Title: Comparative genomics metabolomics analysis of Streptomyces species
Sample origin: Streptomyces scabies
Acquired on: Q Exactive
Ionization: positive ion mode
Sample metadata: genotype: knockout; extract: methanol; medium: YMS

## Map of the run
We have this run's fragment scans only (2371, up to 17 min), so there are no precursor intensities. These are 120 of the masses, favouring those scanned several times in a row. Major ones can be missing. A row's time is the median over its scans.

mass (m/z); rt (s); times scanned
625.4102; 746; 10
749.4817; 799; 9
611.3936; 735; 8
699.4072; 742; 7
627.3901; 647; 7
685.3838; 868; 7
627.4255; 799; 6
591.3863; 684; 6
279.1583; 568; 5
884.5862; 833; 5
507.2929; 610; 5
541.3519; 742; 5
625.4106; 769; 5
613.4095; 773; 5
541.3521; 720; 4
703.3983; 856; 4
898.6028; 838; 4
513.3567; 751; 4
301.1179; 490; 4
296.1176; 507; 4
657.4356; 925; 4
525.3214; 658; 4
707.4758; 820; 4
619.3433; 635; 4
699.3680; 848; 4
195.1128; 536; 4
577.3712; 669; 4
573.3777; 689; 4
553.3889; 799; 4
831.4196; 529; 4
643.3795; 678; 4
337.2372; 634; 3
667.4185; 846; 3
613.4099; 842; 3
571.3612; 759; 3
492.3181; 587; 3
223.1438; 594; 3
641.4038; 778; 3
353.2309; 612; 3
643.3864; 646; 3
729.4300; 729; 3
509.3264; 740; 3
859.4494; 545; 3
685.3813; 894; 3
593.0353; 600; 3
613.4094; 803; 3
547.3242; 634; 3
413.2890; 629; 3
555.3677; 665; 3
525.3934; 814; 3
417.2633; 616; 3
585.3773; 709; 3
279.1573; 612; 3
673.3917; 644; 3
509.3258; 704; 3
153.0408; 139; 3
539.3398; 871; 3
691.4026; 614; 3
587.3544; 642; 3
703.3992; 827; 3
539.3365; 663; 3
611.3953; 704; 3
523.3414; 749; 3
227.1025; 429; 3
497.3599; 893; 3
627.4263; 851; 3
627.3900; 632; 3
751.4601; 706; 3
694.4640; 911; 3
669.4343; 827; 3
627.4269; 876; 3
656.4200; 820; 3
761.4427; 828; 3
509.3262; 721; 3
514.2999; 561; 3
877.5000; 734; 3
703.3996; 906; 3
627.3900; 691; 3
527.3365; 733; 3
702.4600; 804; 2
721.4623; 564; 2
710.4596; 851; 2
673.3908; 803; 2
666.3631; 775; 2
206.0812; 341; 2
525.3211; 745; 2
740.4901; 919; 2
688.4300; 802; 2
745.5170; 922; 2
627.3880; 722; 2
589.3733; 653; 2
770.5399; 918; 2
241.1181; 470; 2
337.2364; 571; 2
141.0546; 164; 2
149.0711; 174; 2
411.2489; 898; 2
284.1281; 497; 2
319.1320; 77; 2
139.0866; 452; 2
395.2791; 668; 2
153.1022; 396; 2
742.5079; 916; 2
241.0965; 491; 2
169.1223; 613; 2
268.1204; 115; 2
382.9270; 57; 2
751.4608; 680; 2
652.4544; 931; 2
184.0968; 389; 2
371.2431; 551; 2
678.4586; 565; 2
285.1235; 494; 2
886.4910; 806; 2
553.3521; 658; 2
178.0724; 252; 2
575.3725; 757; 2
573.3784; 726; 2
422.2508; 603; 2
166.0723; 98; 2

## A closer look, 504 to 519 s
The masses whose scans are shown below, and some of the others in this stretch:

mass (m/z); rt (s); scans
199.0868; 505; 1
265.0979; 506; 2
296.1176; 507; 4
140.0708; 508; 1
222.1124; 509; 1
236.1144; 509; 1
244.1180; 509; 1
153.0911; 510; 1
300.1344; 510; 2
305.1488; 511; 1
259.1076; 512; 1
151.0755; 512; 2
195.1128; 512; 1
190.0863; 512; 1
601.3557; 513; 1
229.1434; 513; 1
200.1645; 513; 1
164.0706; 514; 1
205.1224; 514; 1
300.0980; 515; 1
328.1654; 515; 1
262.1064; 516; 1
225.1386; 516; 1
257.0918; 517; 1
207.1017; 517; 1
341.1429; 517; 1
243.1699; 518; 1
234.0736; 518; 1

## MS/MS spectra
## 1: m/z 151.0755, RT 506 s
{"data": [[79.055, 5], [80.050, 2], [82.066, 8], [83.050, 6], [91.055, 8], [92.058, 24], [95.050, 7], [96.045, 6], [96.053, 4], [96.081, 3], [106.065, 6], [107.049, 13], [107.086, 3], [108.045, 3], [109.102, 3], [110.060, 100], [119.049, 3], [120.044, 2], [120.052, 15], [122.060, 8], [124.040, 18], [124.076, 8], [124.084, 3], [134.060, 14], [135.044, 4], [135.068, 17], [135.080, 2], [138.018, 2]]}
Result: C9H11O2+; most likely C9H10O2 as [M+H]+. No structure assigned. Some main peaks are unassigned, so the spectrum may be mixed.

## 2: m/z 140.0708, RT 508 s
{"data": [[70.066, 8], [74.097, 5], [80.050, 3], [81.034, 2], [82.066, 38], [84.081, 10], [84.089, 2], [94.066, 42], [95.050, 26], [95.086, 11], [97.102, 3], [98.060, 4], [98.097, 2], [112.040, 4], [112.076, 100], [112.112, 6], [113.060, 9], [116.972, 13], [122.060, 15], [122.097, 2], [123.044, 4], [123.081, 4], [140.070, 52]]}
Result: Composition C7H10NO2+; not identified further.

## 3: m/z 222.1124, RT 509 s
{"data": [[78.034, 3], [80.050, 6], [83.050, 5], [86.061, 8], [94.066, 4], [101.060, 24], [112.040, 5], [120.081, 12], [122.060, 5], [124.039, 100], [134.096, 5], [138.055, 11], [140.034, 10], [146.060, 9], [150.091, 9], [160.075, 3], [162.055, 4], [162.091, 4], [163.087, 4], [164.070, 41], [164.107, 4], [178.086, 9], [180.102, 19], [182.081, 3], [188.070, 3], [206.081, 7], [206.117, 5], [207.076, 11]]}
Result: Precursor loses C2H2O to 180.102. C12H16NO3+; most likely C12H15NO3 as [M+H]+. No structure assigned.

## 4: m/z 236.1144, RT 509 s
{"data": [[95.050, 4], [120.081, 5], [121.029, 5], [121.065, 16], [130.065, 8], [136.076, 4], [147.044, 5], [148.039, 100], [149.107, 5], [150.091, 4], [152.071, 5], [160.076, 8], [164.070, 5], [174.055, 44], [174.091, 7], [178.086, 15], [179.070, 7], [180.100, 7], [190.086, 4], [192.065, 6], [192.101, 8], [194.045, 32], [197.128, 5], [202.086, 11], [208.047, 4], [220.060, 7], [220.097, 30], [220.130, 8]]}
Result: Small ions: 160.076 C10H10NO+, 130.065 C9H8N+. No formula scored well. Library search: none.

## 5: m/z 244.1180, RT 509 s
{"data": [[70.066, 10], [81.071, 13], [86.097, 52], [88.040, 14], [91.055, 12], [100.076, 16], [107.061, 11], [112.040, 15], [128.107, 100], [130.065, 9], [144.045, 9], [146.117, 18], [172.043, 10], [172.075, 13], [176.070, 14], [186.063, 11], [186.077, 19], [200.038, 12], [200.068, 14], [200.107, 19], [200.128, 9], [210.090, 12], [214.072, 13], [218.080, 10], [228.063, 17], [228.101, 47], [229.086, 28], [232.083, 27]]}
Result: C11H18NO5+; most likely C11H17NO5 as [M+H]+. No structure assigned.
Candidates for C11H14O5 [M+NH4]+, with the chance of each: Genipin, COC(=O)C1=COC(O)C2C(CO)=CCC12 (0.15) | other (0.85)

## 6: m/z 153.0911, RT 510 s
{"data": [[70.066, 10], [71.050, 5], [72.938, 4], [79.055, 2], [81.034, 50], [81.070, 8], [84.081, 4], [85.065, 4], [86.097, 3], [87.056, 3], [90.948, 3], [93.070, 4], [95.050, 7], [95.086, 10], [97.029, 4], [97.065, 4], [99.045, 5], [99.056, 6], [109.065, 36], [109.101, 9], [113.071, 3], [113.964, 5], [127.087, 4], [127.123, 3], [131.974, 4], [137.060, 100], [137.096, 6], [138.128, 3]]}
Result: Small ions: 109.101 C8H13+, 109.065 C7H9O+, 95.086 C7H11+, 81.070 C6H9+, 81.034 C5H5O+. No formula scored well. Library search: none.

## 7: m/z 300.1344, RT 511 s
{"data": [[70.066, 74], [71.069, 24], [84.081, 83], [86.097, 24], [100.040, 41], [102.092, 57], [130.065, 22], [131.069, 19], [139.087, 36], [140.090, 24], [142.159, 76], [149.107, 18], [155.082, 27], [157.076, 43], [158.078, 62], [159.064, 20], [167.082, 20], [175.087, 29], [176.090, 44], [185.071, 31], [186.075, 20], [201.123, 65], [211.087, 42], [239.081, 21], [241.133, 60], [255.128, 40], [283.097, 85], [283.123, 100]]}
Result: Tentative composition C16H18N3O3+. This ion alone may not settle the call.

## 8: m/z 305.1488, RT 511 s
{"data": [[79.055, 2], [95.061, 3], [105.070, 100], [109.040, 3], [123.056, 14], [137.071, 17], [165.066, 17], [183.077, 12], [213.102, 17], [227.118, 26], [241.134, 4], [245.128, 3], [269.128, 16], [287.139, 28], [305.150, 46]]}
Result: C16H21N2O4+; most likely C16H20N2O4 as [M+H]+. No structure assigned.

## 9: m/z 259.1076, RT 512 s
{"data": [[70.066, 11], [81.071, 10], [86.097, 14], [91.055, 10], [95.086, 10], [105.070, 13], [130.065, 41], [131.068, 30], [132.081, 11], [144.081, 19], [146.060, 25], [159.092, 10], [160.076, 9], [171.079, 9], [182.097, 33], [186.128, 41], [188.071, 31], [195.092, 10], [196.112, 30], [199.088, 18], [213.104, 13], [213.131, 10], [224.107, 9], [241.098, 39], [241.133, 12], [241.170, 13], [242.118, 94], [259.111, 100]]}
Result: Precursor loses H2O to 241.098, C2H4O2 to 199.088, CH2O2 + H2O to 195.092, C5H7NO3 to 130.065. Small ions: 144.081 C10H10N+, 132.081 C9H10N+, 130.065 C9H8N+, 105.070 C8H9+, 86.097 C5H12N+. Often a marker: 130.065 (indole methylene), 86.097 (leucine or isoleucine immonium); isomers are possible. No formula scored well. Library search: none.

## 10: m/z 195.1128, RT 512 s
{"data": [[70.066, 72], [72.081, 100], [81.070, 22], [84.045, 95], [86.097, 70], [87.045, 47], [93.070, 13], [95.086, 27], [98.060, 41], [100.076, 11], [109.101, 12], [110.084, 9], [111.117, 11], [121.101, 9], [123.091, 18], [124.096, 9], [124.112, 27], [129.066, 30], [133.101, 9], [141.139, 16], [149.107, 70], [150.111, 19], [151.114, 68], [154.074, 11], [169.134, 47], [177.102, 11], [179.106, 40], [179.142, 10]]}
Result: Precursor loses H2O to 177.102, CH2O2 to 149.107. Tentative composition C10H15N2O2+.

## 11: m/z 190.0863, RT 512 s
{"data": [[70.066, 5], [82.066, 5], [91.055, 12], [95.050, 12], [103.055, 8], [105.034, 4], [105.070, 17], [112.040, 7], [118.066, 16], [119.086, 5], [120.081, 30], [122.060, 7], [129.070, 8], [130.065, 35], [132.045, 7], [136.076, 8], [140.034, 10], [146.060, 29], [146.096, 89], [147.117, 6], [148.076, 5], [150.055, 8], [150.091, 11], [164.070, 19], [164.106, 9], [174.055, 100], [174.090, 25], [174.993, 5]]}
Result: Composition C11H12NO2+; not identified further.

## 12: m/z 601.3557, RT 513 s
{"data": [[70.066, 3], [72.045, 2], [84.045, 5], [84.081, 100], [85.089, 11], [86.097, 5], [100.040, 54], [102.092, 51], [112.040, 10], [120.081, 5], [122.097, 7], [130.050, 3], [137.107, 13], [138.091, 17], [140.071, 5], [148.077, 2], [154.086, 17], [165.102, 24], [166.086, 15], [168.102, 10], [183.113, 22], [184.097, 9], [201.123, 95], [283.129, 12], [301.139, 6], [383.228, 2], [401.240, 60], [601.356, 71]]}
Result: Putatively deferrioxamine E (C27H48N6O9, [M+H]+): O=C1CCC(=O)N(O)CCCCCNC(=O)CCC(=O)N(O)CCCCCNC(=O)CCC(=O)N(O)CCCCCN1. Belongs to Macrolactams.

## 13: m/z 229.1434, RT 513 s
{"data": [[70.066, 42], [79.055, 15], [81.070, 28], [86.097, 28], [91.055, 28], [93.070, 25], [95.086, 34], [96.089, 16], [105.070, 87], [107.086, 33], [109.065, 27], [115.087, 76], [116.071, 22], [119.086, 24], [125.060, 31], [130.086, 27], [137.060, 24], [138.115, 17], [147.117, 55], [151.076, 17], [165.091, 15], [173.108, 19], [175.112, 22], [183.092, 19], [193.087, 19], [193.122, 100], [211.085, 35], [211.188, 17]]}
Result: Precursor loses 2 H2O to 193.122, 3 H2O to 175.112. Small ions: 125.060 C7H9O2+, 107.086 C8H11+, 95.086 C7H11+, 86.097 C5H12N+, 81.070 C6H9+. Often a marker: 86.097 (leucine or isoleucine immonium); isomers are possible. No formula scored well. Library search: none.

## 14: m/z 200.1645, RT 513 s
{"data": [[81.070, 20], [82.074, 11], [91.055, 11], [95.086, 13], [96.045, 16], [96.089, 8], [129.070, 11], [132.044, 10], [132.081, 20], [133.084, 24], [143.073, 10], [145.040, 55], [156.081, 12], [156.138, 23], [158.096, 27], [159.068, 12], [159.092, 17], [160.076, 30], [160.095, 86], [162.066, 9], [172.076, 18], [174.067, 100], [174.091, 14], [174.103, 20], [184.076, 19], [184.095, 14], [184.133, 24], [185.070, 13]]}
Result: Tentative composition C11H22NO2+. Some main peaks are unassigned, so the spectrum may be mixed.

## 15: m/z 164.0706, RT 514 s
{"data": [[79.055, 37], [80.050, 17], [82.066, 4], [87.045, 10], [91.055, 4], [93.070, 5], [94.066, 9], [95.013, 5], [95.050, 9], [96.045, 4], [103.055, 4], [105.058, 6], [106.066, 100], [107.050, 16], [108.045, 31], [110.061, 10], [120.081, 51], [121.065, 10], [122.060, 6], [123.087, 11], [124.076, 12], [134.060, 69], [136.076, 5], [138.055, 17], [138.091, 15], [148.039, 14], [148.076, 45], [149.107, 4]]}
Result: Precursor loses CH2O to 134.060, HNCO to 121.065, CO2 to 120.081. Tentative composition C9H10NO2+.

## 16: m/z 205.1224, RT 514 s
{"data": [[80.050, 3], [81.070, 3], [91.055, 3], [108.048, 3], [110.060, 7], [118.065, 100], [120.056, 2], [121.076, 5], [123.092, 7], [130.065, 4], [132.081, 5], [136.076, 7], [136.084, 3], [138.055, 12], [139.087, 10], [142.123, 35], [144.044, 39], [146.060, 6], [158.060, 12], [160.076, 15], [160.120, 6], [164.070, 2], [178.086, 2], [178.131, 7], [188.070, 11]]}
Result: Tentative composition C13H17O2+. This ion alone may not settle the call. Some main peaks are unassigned, so the spectrum may be mixed.

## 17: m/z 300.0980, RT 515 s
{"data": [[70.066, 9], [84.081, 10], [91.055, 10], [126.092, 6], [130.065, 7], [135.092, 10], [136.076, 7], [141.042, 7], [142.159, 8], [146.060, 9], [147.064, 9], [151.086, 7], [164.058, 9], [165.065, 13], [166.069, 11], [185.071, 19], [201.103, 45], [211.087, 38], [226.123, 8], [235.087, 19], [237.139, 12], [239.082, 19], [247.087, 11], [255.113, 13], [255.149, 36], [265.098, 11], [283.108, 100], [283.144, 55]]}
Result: Small ions: 151.086 C8H11N2O+, 136.076 C8H10NO+, 135.092 C8H11N2+, 130.065 C9H8N+, 91.055 C7H7+. No formula scored well. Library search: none.

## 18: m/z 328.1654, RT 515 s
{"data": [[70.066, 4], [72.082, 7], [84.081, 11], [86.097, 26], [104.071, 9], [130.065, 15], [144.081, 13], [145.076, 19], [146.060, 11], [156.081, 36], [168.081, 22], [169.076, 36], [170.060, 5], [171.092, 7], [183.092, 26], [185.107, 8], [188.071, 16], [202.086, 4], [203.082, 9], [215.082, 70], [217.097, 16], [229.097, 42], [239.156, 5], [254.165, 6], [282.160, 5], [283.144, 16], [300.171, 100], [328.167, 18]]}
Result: C18H22N3O3+; most likely C18H21N3O3 as [M+H]+. No structure assigned.
Candidates for C18H21N3O3 [M+H]+, with the chance of each: CC(C)C1NCC2c3[nH]c4ccccc4c3CC(C(=O)O)N2C1=O (in silico) (0.12) | other (0.88)

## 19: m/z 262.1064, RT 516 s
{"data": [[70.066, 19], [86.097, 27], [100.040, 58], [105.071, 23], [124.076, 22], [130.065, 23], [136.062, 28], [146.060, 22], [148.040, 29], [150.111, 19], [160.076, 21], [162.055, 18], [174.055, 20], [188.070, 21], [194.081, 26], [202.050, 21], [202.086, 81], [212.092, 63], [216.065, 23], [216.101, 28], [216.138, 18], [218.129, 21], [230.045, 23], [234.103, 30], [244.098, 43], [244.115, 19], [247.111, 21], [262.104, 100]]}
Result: Precursor loses CH2O2 to 216.101, C2H6O to 216.065, C2H4O2 to 202.086, C5H8O4 to 130.065. Small ions: 136.062 C5H6N5+, 130.065 C9H8N+, 105.071 C8H9+, 100.040 C4H6NO2+, 86.097 C5H12N+. Often a marker: 136.062 (protonated adenine), 130.065 (indole methylene), 86.097 (leucine or isoleucine immonium); isomers are possible. No formula scored well. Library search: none.

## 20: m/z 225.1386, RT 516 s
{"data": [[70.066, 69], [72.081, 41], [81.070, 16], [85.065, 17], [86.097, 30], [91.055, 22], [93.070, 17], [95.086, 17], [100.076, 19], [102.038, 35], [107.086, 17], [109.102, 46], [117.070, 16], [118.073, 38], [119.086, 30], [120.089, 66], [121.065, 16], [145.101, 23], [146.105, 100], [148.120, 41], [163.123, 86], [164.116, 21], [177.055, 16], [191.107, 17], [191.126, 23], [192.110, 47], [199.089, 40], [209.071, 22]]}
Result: Composition C15H17N2+; not identified further. This scan alone may not settle the call. Some main peaks are unassigned, so the spectrum may be mixed.

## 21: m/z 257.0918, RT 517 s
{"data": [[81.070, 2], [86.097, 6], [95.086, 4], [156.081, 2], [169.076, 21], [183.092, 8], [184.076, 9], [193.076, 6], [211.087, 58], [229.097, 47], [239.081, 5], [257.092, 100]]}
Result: C14H13N2O3+; most likely C14H12N2O3 as [M+H]+. No structure assigned.
Candidates for C14H12N2O3 [M+H]+, with the chance of each: dichotomine A, CC(O)c1nc(C(=O)O)cc2c1[nH]c1ccccc12 (0.28) | other (0.72)

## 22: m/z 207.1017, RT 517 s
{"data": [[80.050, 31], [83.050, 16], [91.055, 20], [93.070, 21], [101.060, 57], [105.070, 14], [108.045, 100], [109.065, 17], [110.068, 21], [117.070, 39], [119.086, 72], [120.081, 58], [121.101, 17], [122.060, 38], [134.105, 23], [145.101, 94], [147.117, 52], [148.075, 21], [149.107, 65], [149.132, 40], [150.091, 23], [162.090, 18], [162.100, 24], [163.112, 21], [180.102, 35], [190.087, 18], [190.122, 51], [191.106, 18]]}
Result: Precursor loses CO2 to 163.112, C3H2O3 to 121.101. Small ions: 149.107 C9H13N2+, 147.117 C11H15+, 145.101 C11H13+, 119.086 C9H11+, 101.060 C5H9O2+. No formula scored well. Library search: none.

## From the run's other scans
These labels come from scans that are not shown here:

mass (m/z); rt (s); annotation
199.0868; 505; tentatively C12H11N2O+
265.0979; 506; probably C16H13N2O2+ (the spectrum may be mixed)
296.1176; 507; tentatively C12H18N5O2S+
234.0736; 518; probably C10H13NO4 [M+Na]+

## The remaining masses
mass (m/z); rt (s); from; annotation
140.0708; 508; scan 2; C7H10NO2+
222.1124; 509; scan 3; probably C12H15NO3 [M+H]+
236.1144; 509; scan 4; unassigned
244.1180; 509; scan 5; probably C11H17NO5 [M+H]+
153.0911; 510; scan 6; unassigned
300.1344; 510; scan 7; tentatively C16H18N3O3+
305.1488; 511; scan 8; probably C16H20N2O4 [M+H]+
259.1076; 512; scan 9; unassigned
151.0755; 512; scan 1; probably C9H10O2 [M+H]+ (the spectrum may be mixed)
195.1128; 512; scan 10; tentatively C10H15N2O2+
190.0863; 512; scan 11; C11H12NO2+
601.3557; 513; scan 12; putatively deferrioxamine E, C27H48N6O9 [M+H]+
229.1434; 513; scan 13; unassigned
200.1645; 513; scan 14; tentatively C11H22NO2+ (the spectrum may be mixed)
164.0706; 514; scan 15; tentatively C9H10NO2+
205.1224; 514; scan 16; tentatively C13H17O2+ (the spectrum may be mixed)
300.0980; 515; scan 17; unassigned
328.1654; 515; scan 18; probably C18H21N3O3 [M+H]+
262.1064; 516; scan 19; unassigned
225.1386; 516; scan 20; probably C15H17N2+ (the spectrum may be mixed)
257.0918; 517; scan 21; probably C14H12N2O3 [M+H]+
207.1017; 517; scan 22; unassigned
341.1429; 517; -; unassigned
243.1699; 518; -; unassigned